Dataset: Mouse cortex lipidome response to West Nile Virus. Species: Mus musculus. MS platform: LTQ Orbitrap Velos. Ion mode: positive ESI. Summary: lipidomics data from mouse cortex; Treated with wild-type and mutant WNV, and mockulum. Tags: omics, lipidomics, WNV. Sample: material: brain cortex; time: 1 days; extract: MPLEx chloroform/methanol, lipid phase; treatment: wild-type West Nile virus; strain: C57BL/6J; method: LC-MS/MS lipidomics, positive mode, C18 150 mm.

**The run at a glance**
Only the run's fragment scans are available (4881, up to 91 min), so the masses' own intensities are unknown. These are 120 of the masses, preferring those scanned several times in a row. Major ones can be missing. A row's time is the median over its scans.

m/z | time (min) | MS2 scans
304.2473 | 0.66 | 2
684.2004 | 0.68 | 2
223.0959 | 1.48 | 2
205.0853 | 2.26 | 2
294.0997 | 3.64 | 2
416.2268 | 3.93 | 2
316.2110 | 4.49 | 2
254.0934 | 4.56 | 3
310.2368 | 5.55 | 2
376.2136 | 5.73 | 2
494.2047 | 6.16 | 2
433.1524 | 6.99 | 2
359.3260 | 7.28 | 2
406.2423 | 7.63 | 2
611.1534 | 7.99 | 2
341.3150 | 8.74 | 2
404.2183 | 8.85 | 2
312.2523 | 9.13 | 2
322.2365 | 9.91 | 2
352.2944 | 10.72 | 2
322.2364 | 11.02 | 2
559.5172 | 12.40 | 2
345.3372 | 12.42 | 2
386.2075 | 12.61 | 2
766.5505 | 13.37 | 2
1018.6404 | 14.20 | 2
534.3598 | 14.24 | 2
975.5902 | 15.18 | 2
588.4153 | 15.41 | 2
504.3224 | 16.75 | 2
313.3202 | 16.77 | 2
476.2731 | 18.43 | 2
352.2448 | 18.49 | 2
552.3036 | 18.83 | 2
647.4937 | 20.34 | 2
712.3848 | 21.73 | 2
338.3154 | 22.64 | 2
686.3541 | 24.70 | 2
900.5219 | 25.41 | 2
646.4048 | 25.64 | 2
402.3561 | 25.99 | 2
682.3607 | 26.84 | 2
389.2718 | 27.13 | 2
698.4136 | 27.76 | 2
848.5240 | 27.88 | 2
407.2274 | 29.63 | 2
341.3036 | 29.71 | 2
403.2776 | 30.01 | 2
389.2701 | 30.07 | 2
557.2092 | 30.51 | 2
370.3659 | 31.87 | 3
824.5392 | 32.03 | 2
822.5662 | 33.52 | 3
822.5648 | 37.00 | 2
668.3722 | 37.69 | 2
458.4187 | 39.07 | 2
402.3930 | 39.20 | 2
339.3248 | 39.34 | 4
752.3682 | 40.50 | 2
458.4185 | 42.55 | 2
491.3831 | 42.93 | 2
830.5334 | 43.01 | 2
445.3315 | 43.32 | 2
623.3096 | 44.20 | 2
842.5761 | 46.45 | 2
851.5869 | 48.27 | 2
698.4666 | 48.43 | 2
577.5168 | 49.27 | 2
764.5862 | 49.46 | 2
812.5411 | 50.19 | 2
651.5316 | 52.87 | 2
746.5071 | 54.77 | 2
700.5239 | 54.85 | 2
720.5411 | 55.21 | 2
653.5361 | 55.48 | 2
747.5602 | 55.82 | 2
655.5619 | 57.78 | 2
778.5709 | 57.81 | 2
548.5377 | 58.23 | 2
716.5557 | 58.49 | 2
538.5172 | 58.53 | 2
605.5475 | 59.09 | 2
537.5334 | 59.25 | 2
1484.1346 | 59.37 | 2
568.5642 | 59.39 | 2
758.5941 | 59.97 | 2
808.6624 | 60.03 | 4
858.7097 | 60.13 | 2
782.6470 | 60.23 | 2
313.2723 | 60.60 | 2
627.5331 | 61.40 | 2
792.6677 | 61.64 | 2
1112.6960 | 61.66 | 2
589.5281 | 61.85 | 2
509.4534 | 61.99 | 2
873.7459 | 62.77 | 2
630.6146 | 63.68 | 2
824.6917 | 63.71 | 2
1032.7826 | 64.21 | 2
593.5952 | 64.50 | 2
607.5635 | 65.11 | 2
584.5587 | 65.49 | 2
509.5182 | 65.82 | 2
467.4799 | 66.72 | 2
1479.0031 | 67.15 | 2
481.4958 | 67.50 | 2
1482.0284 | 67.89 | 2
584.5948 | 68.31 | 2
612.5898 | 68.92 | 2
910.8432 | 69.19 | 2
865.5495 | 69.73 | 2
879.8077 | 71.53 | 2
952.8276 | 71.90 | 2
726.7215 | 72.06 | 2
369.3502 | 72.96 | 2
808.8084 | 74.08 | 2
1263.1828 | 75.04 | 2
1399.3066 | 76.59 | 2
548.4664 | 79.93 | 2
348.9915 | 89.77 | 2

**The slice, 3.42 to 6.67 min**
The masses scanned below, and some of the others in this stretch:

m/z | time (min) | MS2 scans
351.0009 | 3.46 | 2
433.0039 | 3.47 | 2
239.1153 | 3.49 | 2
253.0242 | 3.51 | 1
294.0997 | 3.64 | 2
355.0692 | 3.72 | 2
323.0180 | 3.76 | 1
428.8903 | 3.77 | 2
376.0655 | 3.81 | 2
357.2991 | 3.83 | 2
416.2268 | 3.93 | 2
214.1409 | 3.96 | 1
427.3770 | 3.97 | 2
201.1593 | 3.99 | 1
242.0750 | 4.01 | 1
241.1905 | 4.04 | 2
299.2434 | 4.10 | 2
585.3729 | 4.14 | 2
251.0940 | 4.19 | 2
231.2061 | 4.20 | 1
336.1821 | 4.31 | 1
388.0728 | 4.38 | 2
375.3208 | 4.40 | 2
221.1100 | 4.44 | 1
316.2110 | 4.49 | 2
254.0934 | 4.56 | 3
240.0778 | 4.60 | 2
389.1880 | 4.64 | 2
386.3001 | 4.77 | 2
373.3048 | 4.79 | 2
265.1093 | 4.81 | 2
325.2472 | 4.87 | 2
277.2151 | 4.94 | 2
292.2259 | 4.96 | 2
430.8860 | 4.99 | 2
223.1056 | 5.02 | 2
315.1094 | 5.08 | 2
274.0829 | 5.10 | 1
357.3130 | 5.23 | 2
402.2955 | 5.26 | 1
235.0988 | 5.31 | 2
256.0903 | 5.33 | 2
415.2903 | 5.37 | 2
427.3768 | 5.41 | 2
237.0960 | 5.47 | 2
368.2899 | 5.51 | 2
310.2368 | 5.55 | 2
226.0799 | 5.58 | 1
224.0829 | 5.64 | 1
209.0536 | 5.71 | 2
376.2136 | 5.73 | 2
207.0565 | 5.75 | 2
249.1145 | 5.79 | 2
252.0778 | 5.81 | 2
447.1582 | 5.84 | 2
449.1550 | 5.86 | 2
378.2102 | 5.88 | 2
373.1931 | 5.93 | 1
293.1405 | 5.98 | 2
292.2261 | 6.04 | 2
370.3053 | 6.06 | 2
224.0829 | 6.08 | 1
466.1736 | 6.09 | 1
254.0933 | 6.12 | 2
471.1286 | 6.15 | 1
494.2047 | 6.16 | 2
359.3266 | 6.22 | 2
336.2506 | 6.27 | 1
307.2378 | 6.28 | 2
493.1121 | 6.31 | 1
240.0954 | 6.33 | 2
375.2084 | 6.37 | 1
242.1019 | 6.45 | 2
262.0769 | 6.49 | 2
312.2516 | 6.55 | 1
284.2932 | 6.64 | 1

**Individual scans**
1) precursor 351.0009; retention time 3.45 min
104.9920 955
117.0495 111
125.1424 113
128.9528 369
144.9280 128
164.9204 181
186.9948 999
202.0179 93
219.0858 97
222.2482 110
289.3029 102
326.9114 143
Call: Likely salt cluster ion: C8H12O8Na5+.

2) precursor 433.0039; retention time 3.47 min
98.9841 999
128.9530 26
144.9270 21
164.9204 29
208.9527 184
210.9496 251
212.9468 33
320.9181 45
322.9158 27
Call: Reads as inorganic or metal-containing ion.

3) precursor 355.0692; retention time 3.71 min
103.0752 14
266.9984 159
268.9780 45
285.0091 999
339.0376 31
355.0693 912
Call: Reads as siloxane background ion.

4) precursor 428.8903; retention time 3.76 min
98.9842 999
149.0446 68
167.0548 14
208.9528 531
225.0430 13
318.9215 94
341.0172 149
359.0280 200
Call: Ion formula C9H16Cl6O4P+; adduct and structure open.

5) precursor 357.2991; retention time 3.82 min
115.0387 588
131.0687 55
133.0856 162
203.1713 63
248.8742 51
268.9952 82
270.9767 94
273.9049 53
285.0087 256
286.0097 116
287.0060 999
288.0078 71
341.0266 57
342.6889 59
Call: Likely formula C21H40O4 ([M+H]+, ion C21H41O4+).

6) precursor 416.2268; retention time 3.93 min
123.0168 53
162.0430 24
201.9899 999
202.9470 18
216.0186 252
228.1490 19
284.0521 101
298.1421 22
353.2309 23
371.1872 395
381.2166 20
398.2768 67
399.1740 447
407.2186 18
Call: Ion formula C20H34NO8+; adduct and structure open. This scan alone may not settle the call.

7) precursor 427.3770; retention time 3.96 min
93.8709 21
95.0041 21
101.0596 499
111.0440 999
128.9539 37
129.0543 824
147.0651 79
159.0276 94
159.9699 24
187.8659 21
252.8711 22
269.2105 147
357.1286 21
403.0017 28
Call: Likely formula C26H50O4 ([M+H]+, ion C26H51O4+). Class: Fatty Acyls.
Candidates for C26H50O4 [M+H]+, with the chance of each:
bis(8-methylnonyl) hexanedioate, CC(C)CCCCCCCOC(=O)CCCCC(=O)OCCCCCCCC(C)C: 0.21
didecyl hexanedioate, CCCCCCCCCCOC(=O)CCCCC(=O)OCCCCCCCCCC: 0.08
bis(5-methyl-2-propan-2-ylhexyl) hexanedioate, CC(C)CCC(COC(=O)CCCCC(=O)OCC(CCC(C)C)C(C)C)C(C)C: 0.03
none of these: 0.68
Peaks:
269.2105: C16H29O3+
147.0651: C6H11O4+
129.0543: C6H9O3+
111.0440: C6H7O2+
101.0596: C5H9O2+

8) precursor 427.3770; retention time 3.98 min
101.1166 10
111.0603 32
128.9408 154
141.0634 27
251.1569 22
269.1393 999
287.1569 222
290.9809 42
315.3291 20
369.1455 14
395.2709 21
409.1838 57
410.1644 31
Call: Ion formula C26H51O4+; adduct and structure open. This scan alone may not settle the call. Much of the strong signal is not assigned to this ion.

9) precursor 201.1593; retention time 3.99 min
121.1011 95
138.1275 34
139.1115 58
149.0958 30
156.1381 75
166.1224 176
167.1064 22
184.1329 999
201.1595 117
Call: Tentatively decanediamide, NC(=O)CCCCCCCCC(N)=O or a related isomer (C10H20N2O2, [M+H]+). Class: Fatty Acyls.
Candidates for C10H20N2O2 [M+H]+, with the chance of each:
decanediamide, NC(=O)CCCCCCCCC(N)=O: 0.37
2-methylnonanediamide, CC(CCCCCCC(N)=O)C(N)=O: 0.03
none of these: 0.60
Peaks:
201.1595: C10H21N2O2+ precursor
184.1329: C10H18NO2+ (NH3 lost)
166.1224: C10H16NO+ (H2O + NH3 lost)
156.1381: C9H18NO+ (CH3NO lost)
139.1115: C9H15O+ (CH6N2O lost)
121.1011: C9H13+

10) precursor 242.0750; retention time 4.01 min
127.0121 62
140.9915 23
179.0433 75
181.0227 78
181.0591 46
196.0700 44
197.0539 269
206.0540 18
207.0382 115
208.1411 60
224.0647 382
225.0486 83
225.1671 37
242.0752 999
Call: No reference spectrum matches. No formula scored well. Precursor loses NH3 to 225.0486, H2O to 224.0647, H2O + NH3 to 207.0382, CH3NO to 197.0539.

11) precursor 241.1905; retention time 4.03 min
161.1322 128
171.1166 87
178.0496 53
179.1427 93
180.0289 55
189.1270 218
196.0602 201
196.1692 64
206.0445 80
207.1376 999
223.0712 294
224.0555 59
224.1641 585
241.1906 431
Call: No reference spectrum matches. Tentative formulas, best first: C13H25N2O2+ 0.65. If right, neutral C13H24N2O2, [M+H]+. Under C13H25N2O2+: fragment formulas: 224.1641 C13H22NO2+, 196.1692 C12H22NO+, 179.1427 C12H19O+, 161.1322 C12H17+. Precursor loses NH3 to 224.1641.

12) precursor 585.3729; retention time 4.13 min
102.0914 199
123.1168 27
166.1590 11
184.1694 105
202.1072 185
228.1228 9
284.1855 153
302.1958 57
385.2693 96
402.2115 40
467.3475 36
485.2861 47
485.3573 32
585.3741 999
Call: Likely formula C30H52N2O9 ([M+H]+, ion C30H53N2O9+).
Peaks:
585.3741: C30H53N2O9+ precursor
485.3573: C26H49N2O6+
485.2861: C24H41N2O8+
467.3475: C26H47N2O5+
402.2115: C19H32NO8+
385.2693: C20H37N2O5+
302.1958: C15H28NO5+
284.1855: C15H26NO4+
228.1228: C11H18NO4+
202.1072: C9H16NO4+
184.1694: C11H22NO+
166.1590: C11H20N+
123.1168: C9H15+
102.0914: C5H12NO+

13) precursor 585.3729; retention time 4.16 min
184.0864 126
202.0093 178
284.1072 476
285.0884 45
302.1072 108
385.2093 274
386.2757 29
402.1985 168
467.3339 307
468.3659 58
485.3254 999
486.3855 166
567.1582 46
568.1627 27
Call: Best ion formula, uncertain: C30H53N2O9+. This scan alone may not settle the call.

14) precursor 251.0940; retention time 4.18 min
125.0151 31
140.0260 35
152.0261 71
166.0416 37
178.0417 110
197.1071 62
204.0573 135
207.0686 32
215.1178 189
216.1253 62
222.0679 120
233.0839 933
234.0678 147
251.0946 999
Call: Likely formula C13H15ClN2O ([M+H]+, ion C13H16ClN2O+).
Peaks:
251.0946: C13H16ClN2O+ precursor
234.0678: C13H13ClNO+ (NH3 lost)
233.0839: C13H14ClN2+ (H2O lost)
222.0679: C12H13ClNO+ (CH3N lost)
215.1178: C13H15N2O+ (HCl lost)
204.0573: C12H11ClN+ (CH5NO lost)
197.1071: C13H13N2+
178.0417: C10H9ClN+ (C3H7NO lost)
152.0261: C8H7ClN+ (C5H9NO lost)

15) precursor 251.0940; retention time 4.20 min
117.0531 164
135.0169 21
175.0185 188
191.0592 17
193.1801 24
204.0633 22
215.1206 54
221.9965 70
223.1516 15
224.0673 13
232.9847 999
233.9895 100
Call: Ion formula C13H16ClN2O+; adduct and structure open. This scan alone may not settle the call. Much of the strong signal is not assigned to this ion.

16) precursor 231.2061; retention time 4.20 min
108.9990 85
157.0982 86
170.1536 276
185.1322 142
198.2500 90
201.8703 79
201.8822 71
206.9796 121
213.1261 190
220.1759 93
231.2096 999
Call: Ion formula C12H27N2O2+; adduct and structure open. This scan alone may not settle the call.

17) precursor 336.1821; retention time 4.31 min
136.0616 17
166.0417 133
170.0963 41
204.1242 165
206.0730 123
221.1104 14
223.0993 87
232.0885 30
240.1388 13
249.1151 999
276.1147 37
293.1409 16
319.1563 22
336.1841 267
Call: Likely formula C18H26ClN3O ([M+H]+, ion C18H27ClN3O+).
Peaks:
336.1841: C18H27ClN3O+ precursor
249.1151: C14H18ClN2+ (C4H9NO lost)
223.0993: C12H16ClN2+
206.0730: C12H13ClN+
170.0963: C12H12N+
166.0417: C9H9ClN+

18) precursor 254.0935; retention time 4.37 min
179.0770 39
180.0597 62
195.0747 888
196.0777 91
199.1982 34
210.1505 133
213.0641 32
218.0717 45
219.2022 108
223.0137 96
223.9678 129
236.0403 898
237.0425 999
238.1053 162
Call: Best ion formula, uncertain: C13H17ClNO2+. This scan alone may not settle the call. Much of the strong signal is not assigned to this ion.

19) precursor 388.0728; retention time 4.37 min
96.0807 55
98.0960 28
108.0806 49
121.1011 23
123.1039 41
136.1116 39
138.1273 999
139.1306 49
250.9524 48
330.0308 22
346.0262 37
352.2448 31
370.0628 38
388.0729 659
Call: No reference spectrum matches. No formula scored well. Small ions: 138.1273 C9H16N+, 96.0807 C6H10N+.

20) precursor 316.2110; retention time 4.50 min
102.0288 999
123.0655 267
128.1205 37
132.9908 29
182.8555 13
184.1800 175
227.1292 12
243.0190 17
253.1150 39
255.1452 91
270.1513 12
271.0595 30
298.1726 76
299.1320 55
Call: Best ion formula, uncertain: C16H30NO5+. This scan alone may not settle the call. Much of the strong signal is not assigned to this ion.

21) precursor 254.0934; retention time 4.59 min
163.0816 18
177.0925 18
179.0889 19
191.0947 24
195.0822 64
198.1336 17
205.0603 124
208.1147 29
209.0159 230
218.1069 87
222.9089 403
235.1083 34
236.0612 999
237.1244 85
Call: Ion formula C13H17ClNO2+; adduct and structure open. This scan alone may not settle the call.

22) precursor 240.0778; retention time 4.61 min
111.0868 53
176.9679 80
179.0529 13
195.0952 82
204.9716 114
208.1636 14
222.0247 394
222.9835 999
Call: Ion formula C12H15ClNO2+; adduct and structure open. This scan alone may not settle the call. Much of the strong signal is not assigned to this ion.

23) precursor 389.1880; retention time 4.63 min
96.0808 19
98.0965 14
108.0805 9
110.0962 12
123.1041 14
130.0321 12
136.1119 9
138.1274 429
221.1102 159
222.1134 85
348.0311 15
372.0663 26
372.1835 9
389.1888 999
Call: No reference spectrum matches. Tentative formulas, best first: C21H29N2O3S+ 0.20. Small ions: 138.1274 C9H16N+.

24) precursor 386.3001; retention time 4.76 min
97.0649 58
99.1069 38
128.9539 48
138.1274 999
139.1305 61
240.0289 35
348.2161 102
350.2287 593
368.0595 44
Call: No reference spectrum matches. No formula scored well. Small ions: 138.1274 C9H16N+, 97.0649 C6H9O+.

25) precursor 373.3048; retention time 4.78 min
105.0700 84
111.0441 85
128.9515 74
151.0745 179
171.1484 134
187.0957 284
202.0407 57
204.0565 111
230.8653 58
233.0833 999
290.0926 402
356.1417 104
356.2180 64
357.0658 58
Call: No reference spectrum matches. No formula scored well. Small ions: 111.0441 C6H7O2+, 105.0700 C8H9+.

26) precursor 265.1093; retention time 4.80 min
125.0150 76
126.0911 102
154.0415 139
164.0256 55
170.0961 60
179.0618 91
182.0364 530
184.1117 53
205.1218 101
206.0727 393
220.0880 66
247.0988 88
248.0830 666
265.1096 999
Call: Ion formula C14H18ClN2O+; adduct and structure open.
Peaks:
265.1096: C14H18ClN2O+ precursor
248.0830: C14H15ClNO+ (NH3 lost)
247.0988: C14H16ClN2+ (H2O lost)
220.0880: C13H15ClN+ (CH3NO lost)
206.0727: C12H13ClN+ (C2H5NO lost)
184.1117: C13H14N+ (CH4ClNO lost)
182.0364: C9H9ClNO+ (C5H9N lost)
179.0618: C11H12Cl+ (C3H6N2O lost)
170.0961: C12H12N+ (C2H6ClNO lost)
164.0256: C9H7ClN+
154.0415: C8H9ClN+
126.0911: C7H12NO+
125.0150: C7H6Cl+

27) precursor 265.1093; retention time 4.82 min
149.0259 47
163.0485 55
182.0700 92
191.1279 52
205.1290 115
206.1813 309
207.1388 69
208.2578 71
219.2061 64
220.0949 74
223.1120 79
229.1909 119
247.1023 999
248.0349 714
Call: Ion formula C14H18ClN2O+; adduct and structure open. This scan alone may not settle the call. Much of the strong signal is not assigned to this ion.

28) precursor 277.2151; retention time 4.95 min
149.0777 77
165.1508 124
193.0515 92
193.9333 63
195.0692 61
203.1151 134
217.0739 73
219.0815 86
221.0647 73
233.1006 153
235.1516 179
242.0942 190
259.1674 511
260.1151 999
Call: Ion formula C18H29O2+; adduct and structure open. This scan alone may not settle the call. Much of the strong signal is not assigned to this ion.

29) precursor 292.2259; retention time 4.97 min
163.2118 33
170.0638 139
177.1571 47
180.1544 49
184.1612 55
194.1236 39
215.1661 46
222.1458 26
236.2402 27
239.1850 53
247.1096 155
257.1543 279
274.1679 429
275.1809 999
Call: Best ion formula, uncertain: C18H30NO2+. Much of the strong signal is not assigned to this ion.

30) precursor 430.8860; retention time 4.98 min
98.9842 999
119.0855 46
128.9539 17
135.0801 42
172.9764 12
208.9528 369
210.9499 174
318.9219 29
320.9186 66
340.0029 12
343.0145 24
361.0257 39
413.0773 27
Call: Reads as inorganic or metal-containing ion.

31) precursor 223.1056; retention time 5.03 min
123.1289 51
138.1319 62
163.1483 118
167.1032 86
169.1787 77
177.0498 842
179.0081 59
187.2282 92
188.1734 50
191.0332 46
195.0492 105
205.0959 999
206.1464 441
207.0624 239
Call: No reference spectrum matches. No formula scored well. Precursor loses H2O to 205.0959.

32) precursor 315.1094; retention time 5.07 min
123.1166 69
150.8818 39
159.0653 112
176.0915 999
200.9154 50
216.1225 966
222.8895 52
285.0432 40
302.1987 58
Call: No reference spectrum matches. Tentative formulas, best first: C14H20ClN2O4+ 0.12. Small ions: 123.1166 C9H15+.

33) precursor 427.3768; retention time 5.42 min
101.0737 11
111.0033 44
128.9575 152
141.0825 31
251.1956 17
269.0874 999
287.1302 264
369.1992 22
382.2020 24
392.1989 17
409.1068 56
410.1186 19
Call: Ion formula C26H51O4+; adduct and structure open. This scan alone may not settle the call. Much of the strong signal is not assigned to this ion.

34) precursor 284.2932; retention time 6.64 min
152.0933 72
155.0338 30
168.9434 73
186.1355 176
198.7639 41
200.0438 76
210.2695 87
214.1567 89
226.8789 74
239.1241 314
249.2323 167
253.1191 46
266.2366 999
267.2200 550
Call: Best ion formula, uncertain: C18H38NO+. Much of the strong signal is not assigned to this ion.

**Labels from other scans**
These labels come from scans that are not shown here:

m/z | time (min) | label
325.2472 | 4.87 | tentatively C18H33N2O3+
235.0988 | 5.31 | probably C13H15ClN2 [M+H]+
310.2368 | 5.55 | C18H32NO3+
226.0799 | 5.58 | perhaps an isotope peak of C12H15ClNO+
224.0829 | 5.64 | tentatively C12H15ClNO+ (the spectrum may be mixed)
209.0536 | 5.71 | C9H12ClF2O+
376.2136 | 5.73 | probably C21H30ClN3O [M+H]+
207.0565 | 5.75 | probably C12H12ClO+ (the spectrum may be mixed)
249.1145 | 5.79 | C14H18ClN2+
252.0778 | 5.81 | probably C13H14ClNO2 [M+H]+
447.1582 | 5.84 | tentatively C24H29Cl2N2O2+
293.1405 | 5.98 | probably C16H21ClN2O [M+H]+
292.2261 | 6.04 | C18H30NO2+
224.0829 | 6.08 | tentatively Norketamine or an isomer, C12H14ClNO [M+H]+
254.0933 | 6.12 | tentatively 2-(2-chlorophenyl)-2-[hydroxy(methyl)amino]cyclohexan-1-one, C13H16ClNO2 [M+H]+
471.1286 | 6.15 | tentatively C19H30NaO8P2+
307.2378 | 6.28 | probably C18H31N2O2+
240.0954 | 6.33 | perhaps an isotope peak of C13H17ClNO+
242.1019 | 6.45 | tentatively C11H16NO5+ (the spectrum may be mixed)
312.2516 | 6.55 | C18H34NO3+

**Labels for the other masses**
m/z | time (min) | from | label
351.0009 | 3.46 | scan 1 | probably a salt cluster ion
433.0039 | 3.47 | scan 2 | probably an inorganic or metal-containing ion
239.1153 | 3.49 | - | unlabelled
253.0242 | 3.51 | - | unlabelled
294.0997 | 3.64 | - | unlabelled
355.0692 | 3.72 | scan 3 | probably a siloxane background ion
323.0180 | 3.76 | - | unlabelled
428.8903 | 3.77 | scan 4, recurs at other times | probably C9H16Cl6O4P+ (perhaps background, or a peak's tail)
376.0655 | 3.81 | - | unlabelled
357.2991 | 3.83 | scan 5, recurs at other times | probably C21H40O4 [M+H]+ (perhaps background, or a peak's tail)
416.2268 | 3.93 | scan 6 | probably C20H34NO8+
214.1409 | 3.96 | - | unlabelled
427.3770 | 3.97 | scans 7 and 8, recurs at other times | probably C26H50O4 [M+H]+ (perhaps background, or a peak's tail)
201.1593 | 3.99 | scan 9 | tentatively decanediamide or an isomer, C10H20N2O2 [M+H]+
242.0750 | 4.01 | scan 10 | unlabelled
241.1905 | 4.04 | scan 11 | unlabelled
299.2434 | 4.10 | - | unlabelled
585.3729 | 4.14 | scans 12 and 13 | probably C30H52N2O9 [M+H]+
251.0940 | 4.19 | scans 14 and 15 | probably C13H15ClN2O [M+H]+
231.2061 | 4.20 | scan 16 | probably C12H27N2O2+
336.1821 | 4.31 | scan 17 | probably C18H26ClN3O [M+H]+
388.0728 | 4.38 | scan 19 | unlabelled
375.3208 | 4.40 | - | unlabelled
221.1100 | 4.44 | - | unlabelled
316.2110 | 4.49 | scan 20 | tentatively C16H30NO5+ (the spectrum may be mixed)
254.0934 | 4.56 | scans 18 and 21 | tentatively C13H17ClNO2+ (the spectrum may be mixed)
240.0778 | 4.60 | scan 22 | probably C12H15ClNO2+ (the spectrum may be mixed)
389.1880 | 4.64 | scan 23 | unlabelled
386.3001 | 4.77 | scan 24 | unlabelled
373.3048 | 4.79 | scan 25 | unlabelled
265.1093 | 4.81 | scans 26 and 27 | C14H18ClN2O+
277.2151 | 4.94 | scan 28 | probably C18H29O2+ (the spectrum may be mixed)
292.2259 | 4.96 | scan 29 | tentatively C18H30NO2+ (the spectrum may be mixed)
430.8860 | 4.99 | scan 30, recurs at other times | probably an inorganic or metal-containing ion (perhaps background, or a peak's tail)
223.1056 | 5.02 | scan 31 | unlabelled
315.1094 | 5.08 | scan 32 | unlabelled
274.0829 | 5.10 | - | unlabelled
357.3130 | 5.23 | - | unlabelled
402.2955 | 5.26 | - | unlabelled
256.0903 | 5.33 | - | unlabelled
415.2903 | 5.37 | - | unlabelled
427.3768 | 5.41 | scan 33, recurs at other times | probably C26H51O4+ (the spectrum may be mixed) (perhaps background, or a peak's tail)
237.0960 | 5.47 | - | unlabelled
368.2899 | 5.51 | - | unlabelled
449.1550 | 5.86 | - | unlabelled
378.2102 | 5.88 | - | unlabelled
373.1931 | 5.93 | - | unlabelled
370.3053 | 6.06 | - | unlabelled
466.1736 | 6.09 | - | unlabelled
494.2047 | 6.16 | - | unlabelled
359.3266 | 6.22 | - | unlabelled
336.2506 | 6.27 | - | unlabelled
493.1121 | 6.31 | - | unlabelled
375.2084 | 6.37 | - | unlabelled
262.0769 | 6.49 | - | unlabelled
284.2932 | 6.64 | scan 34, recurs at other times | tentatively C18H38NO+ (the spectrum may be mixed) (perhaps background, or a peak's tail)